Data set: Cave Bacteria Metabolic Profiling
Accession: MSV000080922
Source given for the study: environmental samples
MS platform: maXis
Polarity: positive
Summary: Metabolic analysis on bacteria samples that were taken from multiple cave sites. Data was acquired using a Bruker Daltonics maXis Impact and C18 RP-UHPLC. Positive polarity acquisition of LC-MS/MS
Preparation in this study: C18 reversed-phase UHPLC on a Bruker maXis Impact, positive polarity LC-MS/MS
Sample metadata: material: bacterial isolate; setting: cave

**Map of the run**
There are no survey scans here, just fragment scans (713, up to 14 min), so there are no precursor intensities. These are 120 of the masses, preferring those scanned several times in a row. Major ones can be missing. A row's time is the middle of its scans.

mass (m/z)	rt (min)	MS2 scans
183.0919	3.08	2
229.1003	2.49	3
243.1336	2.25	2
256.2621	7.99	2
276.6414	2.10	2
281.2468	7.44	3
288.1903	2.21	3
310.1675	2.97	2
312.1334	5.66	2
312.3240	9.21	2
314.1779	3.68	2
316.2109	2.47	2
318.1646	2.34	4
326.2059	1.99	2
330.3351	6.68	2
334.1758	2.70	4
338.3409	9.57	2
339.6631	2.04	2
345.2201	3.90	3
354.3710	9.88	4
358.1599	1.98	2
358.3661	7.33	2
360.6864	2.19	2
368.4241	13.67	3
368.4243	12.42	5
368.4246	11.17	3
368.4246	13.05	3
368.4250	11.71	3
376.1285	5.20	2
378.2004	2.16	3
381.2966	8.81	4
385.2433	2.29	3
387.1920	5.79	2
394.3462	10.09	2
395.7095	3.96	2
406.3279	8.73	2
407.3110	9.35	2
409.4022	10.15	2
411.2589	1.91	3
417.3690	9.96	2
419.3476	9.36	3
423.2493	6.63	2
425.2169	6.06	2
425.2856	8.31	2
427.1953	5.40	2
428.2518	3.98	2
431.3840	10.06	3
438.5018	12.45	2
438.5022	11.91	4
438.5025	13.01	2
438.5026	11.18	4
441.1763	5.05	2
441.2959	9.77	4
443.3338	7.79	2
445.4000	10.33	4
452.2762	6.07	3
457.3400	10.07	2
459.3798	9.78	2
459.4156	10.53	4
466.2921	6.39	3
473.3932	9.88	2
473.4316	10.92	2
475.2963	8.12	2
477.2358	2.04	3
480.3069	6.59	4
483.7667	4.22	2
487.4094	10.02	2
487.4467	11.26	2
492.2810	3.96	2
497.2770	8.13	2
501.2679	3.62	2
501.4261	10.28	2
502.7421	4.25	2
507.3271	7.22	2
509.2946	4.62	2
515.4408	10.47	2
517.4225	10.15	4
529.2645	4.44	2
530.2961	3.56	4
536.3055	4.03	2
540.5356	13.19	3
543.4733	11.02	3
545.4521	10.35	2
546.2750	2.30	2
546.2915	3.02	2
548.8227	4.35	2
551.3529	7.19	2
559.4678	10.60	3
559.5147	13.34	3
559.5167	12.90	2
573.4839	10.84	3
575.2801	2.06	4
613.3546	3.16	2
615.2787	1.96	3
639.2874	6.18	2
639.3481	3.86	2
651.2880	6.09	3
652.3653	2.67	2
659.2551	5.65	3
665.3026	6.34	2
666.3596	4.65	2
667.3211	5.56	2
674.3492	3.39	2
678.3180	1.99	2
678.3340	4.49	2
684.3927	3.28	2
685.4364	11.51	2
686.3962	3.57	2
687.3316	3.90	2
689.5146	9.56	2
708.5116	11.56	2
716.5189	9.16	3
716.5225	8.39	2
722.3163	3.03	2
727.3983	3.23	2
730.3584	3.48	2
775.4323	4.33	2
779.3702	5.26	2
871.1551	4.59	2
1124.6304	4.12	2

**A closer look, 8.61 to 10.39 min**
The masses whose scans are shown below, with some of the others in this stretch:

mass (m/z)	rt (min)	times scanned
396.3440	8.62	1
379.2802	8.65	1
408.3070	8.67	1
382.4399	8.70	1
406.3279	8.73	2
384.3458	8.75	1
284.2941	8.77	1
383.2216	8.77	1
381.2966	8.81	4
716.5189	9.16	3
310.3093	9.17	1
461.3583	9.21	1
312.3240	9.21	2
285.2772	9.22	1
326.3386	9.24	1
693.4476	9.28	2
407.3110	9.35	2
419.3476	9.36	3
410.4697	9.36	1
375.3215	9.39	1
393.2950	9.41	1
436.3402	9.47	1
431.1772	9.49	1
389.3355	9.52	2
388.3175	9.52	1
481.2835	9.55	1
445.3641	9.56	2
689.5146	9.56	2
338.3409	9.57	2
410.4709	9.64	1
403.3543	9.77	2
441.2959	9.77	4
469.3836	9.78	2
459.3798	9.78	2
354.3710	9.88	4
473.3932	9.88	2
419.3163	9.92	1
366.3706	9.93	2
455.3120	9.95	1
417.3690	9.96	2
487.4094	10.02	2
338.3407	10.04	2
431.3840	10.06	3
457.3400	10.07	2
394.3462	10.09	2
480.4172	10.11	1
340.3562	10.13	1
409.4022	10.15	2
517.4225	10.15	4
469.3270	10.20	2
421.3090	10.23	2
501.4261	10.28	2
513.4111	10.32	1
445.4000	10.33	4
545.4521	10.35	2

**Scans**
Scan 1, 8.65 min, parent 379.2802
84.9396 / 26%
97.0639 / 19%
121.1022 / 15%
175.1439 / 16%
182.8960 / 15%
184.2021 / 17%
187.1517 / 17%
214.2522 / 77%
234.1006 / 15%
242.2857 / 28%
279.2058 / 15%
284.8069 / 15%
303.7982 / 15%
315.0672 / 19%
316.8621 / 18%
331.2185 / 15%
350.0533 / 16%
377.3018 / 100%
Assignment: Low-mass fragments fit 121.1022 C9H13+. No confident formula. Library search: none.

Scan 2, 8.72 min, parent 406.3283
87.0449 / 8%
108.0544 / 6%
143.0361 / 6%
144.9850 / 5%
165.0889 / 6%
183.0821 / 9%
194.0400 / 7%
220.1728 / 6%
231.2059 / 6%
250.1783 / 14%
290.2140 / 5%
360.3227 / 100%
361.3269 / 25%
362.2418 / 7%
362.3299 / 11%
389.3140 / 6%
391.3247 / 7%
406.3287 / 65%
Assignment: Best ion formula, uncertain: C25H44NO3+. This scan alone may not settle the call. Estimated probability 0.77.
Peaks:
- m/z 87.0449 C4H7O2+
- m/z 183.0821 C13H11O+
- m/z 250.1783 C15H24NO2+
- m/z 290.2140 C18H28NO2+
- m/z 360.3227 C24H42NO+ (CH2O2 lost)
- m/z 406.3287 C25H44NO3+ (precursor)

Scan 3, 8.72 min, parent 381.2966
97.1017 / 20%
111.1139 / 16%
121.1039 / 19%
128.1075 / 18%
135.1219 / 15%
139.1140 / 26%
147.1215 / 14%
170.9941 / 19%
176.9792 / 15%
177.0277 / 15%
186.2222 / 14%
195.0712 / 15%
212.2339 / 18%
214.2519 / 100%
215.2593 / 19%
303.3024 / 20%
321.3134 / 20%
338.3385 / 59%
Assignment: Low-mass fragments fit 97.1017 C7H13+. No confident formula. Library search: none.

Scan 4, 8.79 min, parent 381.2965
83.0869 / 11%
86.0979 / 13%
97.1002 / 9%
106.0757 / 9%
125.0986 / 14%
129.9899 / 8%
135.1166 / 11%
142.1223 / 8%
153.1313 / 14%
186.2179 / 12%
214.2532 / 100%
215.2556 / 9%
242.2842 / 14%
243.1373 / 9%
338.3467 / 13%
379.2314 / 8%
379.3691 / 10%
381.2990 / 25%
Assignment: Low-mass fragments fit 97.1002 C7H13+, 86.0979 C5H12N+, 83.0869 C6H11+. No confident formula. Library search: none.

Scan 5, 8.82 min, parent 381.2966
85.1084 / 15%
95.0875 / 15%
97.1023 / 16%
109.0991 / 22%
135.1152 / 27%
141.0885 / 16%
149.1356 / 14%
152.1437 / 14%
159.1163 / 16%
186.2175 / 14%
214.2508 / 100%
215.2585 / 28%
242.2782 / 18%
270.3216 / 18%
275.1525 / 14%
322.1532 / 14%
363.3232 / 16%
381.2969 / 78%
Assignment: Low-mass fragments fit 97.1023 C7H13+, 95.0875 C7H11+. No confident formula. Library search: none.

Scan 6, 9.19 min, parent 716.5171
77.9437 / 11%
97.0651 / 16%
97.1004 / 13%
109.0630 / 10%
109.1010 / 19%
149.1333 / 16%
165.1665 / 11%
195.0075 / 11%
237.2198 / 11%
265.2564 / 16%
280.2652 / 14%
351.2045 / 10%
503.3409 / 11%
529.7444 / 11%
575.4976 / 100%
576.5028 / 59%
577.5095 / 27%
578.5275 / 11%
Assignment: Likely the lipid PE 34:2 (C39H74NO8P, [M+H]+). Estimated probability 0.75.
Peaks:
- m/z 97.0651 C6H9O+
- m/z 97.1004 C7H13+
- m/z 109.1010 C8H13+
- m/z 149.1333 C11H17+
- m/z 237.2198 C16H29O+
- m/z 280.2652 C18H34NO+
- m/z 576.5028 C36H66NO4+

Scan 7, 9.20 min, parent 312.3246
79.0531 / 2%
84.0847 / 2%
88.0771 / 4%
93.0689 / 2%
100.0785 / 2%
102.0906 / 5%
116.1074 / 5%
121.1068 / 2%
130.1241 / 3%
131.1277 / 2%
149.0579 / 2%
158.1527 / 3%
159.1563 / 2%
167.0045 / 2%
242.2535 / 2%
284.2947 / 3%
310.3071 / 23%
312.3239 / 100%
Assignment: Neutral losses: C2H4 to 284.2947. Tentative formulas, best first: C20H42NO+, score 0.70. If right, neutral C20H41NO, [M+H]+. If C20H42NO+: peaks explained: 284.2947 C18H38NO+, 158.1527 C9H20NO+, 130.1241 C7H16NO+, 116.1074 C6H14NO+, 102.0906 C5H12NO+, 93.0689 C7H9+, 88.0771 C4H10NO+, 79.0531 C6H7+. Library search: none.

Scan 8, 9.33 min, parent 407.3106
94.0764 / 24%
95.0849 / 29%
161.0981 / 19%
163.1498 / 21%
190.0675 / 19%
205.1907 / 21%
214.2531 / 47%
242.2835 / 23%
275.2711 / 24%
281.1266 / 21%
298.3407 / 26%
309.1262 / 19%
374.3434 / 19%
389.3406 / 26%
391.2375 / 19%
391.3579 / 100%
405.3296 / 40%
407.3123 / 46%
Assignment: Neutral losses: C5H8O4 to 275.2711. Low-mass fragments fit 163.1498 C12H19+. No confident formula. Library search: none.

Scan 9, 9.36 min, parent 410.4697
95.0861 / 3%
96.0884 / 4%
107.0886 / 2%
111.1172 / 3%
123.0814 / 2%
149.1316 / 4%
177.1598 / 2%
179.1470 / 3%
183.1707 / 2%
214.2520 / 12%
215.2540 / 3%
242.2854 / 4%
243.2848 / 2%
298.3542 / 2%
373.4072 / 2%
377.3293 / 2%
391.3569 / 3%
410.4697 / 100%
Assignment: Low-mass fragments fit 111.1172 C8H15+, 95.0861 C7H11+. Tentative formulas, best first: C28H60N+, score 0.20. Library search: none.

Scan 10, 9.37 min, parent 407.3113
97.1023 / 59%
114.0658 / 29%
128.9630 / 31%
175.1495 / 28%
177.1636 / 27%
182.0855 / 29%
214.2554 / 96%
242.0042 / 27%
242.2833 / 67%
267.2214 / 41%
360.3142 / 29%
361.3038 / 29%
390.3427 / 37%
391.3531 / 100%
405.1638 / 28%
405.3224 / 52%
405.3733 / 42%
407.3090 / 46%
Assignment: Neutral losses: CH2O2 to 361.3038. Low-mass fragments fit 97.1023 C7H13+. No confident formula. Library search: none.

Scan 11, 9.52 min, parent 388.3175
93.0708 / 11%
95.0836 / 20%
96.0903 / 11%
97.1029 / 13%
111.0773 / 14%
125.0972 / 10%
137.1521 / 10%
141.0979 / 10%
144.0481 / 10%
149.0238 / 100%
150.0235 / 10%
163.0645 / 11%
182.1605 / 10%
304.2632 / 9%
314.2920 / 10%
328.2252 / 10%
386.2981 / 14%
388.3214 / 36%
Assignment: Low-mass fragments fit 97.1029 C7H13+, 93.0708 C7H9+. No confident formula. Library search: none.

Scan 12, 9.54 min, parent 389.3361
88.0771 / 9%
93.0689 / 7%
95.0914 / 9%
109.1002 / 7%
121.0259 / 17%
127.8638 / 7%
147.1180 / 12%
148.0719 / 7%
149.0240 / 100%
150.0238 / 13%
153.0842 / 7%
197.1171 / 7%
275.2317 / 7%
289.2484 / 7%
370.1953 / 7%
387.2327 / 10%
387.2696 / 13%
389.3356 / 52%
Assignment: Low-mass fragments fit 88.0771 C4H10NO+. No confident formula. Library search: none.

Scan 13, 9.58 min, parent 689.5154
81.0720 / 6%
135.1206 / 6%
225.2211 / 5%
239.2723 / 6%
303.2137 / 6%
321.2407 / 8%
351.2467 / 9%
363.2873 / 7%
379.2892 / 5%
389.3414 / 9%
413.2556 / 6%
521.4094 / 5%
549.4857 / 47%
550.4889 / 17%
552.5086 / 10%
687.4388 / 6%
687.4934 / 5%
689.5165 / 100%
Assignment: Best ion formula, uncertain: C38H74O8P+. Estimated probability 0.58.
Peaks:
- m/z 225.2211 C15H29O+
- m/z 239.2723 C17H35+
- m/z 321.2407 C20H33O3+
- m/z 363.2873 C23H39O3+
- m/z 389.3414 C26H45O2+
- m/z 689.5165 C38H74O8P+ (precursor)
Chance of each structure for C38H73O8P [M+H]+:
- 0.15 CCCCCCC=CCCCCCCCC(=O)OC(COC(=O)CCCCCCCCCCCCCCC)COP(=O)(O)OCCC
- 0.06 CCCCCCCCC=CCCCCCCCC(=O)OC(COC(=O)CCCCCCCCCCCCCCC)COP(=O)(O)OC
- 0.79 not listed

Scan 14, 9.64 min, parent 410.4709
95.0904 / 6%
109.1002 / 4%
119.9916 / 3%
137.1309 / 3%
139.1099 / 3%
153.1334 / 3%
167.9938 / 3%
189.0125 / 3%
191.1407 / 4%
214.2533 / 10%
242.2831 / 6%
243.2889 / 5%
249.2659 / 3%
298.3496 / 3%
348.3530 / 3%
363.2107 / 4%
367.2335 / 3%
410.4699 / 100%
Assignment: Best ion formula, uncertain: C28H60N+.

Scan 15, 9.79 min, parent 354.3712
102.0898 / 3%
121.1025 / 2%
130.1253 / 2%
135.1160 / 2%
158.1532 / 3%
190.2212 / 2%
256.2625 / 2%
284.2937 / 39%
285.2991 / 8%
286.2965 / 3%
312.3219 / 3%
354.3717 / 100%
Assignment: Likely amylamine-C18:0, CCCCCCCCCCCCCCCCCC(=O)NCCCCC or a close isomer (C23H47NO, [M+H]+). Estimated probability 0.75.
Peaks:
- m/z 102.0898 C5H12NO+
- m/z 121.1025 C9H13+
- m/z 135.1160 C10H15+
- m/z 158.1532 C9H20NO+
- m/z 256.2625 C16H34NO+ (C7H14 lost)
- m/z 284.2937 C18H38NO+ (C5H10 lost)
- m/z 354.3717 C23H48NO+ (precursor)
Chance of each structure for C23H47NO [M+H]+:
- 0.14 amylamine-C18:0, CCCCCCCCCCCCCCCCCC(=O)NCCCCC
- 0.10 N-(3-methylbutyl)octadecanamide, CCCCCCCCCCCCCCCCCC(=O)NCCC(C)C
- 0.76 not listed

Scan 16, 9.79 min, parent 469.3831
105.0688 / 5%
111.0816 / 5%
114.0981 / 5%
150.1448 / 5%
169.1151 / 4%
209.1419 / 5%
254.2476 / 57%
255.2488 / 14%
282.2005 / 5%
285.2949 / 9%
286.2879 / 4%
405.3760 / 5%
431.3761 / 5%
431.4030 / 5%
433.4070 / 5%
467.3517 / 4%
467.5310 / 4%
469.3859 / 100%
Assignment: No confident formula. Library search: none.

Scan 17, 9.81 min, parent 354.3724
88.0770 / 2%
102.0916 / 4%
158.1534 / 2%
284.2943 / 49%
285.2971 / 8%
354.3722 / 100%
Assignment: Likely formula C23H47NO ([M+H]+, ion C23H48NO+). Estimated probability 1.00. Class: Fatty Acyls.
Peaks:
- m/z 88.0770 C4H10NO+
- m/z 102.0916 C5H12NO+
- m/z 158.1534 C9H20NO+
- m/z 284.2943 C18H38NO+ (C5H10 lost)
- m/z 354.3722 C23H48NO+ (precursor)

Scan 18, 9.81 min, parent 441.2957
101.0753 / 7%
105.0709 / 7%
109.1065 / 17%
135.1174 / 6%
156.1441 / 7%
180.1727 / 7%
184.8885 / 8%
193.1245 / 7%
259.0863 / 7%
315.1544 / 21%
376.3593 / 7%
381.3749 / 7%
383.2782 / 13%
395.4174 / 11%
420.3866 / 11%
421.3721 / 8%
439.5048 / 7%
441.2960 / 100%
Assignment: Best ion formula, uncertain: C26H42NaO4+. This ion alone may not settle the call.

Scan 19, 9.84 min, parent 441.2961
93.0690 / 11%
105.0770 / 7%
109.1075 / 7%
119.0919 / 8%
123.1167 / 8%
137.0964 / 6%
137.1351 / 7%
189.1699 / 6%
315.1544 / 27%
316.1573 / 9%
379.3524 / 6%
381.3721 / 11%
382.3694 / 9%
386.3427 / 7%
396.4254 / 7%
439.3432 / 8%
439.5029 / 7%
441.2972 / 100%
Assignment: Best ion formula, uncertain: C26H42NaO4+. This ion alone may not settle the call.

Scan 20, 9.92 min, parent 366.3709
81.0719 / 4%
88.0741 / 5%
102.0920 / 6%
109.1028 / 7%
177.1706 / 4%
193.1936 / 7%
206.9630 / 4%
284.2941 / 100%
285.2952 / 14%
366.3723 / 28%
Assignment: Best ion formula, uncertain: C24H48NO+. Estimated probability 0.61.
Peaks:
- m/z 88.0741 C4H10NO+
- m/z 102.0920 C5H12NO+
- m/z 109.1028 C8H13+
- m/z 193.1936 C14H25+
- m/z 284.2941 C18H38NO+ (C6H10 lost)
- m/z 366.3723 C24H48NO+ (precursor)

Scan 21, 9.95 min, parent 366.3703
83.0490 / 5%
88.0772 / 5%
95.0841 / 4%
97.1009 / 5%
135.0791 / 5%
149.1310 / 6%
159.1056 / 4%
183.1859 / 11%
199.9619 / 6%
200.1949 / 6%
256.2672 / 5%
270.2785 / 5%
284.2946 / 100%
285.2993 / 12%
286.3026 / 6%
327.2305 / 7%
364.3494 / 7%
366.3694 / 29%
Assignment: Best ion formula, uncertain: C24H48NO+. Estimated probability 0.58.
Peaks:
- m/z 83.0490 C5H7O+
- m/z 88.0772 C4H10NO+
- m/z 95.0841 C7H11+
- m/z 97.1009 C7H13+
- m/z 149.1310 C11H17+
- m/z 270.2785 C17H36NO+ (C7H12 lost)
- m/z 284.2946 C18H38NO+ (C6H10 lost)
- m/z 366.3694 C24H48NO+ (precursor)

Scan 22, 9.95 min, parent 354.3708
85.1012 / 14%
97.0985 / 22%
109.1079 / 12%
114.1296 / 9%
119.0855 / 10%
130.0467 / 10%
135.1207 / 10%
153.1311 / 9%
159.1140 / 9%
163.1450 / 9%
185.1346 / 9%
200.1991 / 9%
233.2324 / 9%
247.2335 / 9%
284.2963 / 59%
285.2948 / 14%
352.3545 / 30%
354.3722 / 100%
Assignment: Composition C23H48NO+; not identified further. This scan alone may not settle the call.

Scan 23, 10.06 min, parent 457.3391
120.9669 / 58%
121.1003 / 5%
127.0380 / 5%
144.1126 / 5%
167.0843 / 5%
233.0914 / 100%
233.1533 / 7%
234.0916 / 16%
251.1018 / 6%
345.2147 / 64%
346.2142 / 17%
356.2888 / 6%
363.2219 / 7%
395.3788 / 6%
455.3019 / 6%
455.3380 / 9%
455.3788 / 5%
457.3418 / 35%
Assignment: Likely Tris(2-ethylhexyl)phosphate, CCCCC(CC)COP(=O)(OCC(CC)CCCC)OCC(CC)CCCC (C24H51O4P, [M+Na]+). Estimated probability 0.79.
Peaks:
- m/z 345.2147 C16H35NaO4P+
Chance of each structure for C24H51O4P [M+Na]+:
- 0.79 Tris(2-ethylhexyl)phosphate, CCCCC(CC)COP(=O)(OCC(CC)CCCC)OCC(CC)CCCC
- 0.05 trioctyl phosphate, CCCCCCCCOP(=O)(OCCCCCCCC)OCCCCCCCC
- 0.16 not listed

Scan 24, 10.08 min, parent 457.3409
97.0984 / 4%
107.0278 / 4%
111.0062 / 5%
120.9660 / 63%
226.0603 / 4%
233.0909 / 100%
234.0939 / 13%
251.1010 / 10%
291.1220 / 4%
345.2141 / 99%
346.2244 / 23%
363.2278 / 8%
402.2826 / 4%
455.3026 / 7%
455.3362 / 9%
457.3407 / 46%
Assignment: Likely Tris(2-ethylhexyl)phosphate, CCCCC(CC)COP(=O)(OCC(CC)CCCC)OCC(CC)CCCC (C24H51O4P, [M+Na]+). Estimated probability 0.81. Class: Organic phosphoric acids and derivatives.
Peaks:
- m/z 233.0909 C8H19NaO4P+
- m/z 345.2141 C16H35NaO4P+
- m/z 457.3407 C24H51NaO4P+ (precursor)
Chance of each structure for C24H51O4P [M+Na]+:
- 0.81 Tris(2-ethylhexyl)phosphate, CCCCC(CC)COP(=O)(OCC(CC)CCCC)OCC(CC)CCCC
- 0.05 trioctyl phosphate, CCCCCCCCOP(=O)(OCCCCCCCC)OCCCCCCCC
- 0.14 not listed

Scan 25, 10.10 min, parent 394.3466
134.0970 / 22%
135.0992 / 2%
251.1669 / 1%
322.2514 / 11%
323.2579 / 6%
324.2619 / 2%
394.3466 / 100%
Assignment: Likely DODPA, CC(C)(C)CC(C)(C)c1ccc(Nc2ccc(C(C)(C)CC(C)(C)C)cc2)cc1 (C28H43N, [M+H]+). Estimated probability 0.71. Class: Benzene and substituted derivatives.
Peaks:
- m/z 134.0970 C9H12N+
- m/z 322.2514 C23H32N+ (piece *C(C)(C)c1ccc(Nc2ccc(C(C)(C)CC(C)(C)C)cc2)cc1)
- m/z 394.3466 C28H44N+ (precursor)
Chance of each structure for C28H43N [M+H]+:
- 0.71 DODPA, CC(C)(C)CC(C)(C)c1ccc(Nc2ccc(C(C)(C)CC(C)(C)C)cc2)cc1
- 0.12 CCCCCC(C)(C)c1ccc(Nc2ccc(C(C)(C)CCCCC)cc2)cc1
- 0.04 CCC(C)(C)C(C)(C)c1ccc(Nc2ccc(C(C)(C)C(C)(C)CC)cc2)cc1
- 0.13 not listed

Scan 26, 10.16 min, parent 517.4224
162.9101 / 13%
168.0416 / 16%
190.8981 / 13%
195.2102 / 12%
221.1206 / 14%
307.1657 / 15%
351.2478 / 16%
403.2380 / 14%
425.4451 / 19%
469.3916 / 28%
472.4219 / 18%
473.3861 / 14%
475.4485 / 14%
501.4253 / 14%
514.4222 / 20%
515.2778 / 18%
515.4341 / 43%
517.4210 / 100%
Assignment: No confident formula. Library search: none.

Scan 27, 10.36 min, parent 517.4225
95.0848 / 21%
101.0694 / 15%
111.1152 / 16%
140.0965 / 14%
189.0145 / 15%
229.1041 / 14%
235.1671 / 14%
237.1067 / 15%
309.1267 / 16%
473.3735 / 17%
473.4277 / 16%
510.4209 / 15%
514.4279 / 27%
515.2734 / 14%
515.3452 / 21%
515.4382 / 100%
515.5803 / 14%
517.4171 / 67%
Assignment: Low-mass fragments fit 111.1152 C8H15+, 101.0694 C4H9N2O+. No confident formula. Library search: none.

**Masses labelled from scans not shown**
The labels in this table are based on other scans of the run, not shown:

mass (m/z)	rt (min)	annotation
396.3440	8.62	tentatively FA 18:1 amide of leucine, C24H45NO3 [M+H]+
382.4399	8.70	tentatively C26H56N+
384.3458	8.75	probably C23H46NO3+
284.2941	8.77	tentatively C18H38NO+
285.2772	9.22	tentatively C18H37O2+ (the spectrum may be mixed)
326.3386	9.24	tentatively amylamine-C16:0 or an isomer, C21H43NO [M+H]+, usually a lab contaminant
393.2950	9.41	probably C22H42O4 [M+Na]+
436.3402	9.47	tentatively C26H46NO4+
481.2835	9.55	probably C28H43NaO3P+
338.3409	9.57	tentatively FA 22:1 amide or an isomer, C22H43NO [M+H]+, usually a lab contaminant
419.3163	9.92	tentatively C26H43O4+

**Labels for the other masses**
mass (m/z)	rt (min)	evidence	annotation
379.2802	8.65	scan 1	unknown
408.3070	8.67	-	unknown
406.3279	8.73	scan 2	tentatively C25H44NO3+
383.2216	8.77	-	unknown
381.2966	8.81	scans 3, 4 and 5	unknown
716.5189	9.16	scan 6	likely PE 34:2, C39H74NO8P [M+H]+
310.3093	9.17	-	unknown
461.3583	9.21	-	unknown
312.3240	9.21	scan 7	unknown
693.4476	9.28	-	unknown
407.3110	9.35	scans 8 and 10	unknown
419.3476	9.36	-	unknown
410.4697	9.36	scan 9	unknown
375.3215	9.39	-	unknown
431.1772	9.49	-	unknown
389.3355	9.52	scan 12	unknown
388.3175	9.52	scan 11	unknown
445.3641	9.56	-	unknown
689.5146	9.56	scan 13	tentatively C38H74O8P+
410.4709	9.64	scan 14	tentatively C28H60N+
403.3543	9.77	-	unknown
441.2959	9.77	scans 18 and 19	tentatively C26H42NaO4+
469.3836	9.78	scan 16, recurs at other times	unknown (perhaps background, or a peak's tail)
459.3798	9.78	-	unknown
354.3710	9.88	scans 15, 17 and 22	likely amylamine-C18:0 or an isomer, C23H47NO [M+H]+
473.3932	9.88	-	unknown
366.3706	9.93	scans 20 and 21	tentatively C24H48NO+
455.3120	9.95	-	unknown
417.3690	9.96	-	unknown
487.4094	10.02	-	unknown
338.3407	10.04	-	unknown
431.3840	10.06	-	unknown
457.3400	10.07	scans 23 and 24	likely Tris(2-ethylhexyl)phosphate, C24H51O4P [M+Na]+, usually a lab contaminant
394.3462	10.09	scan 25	likely DODPA, C28H43N [M+H]+, usually a lab contaminant
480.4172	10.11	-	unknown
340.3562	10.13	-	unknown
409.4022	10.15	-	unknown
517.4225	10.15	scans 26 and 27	unknown
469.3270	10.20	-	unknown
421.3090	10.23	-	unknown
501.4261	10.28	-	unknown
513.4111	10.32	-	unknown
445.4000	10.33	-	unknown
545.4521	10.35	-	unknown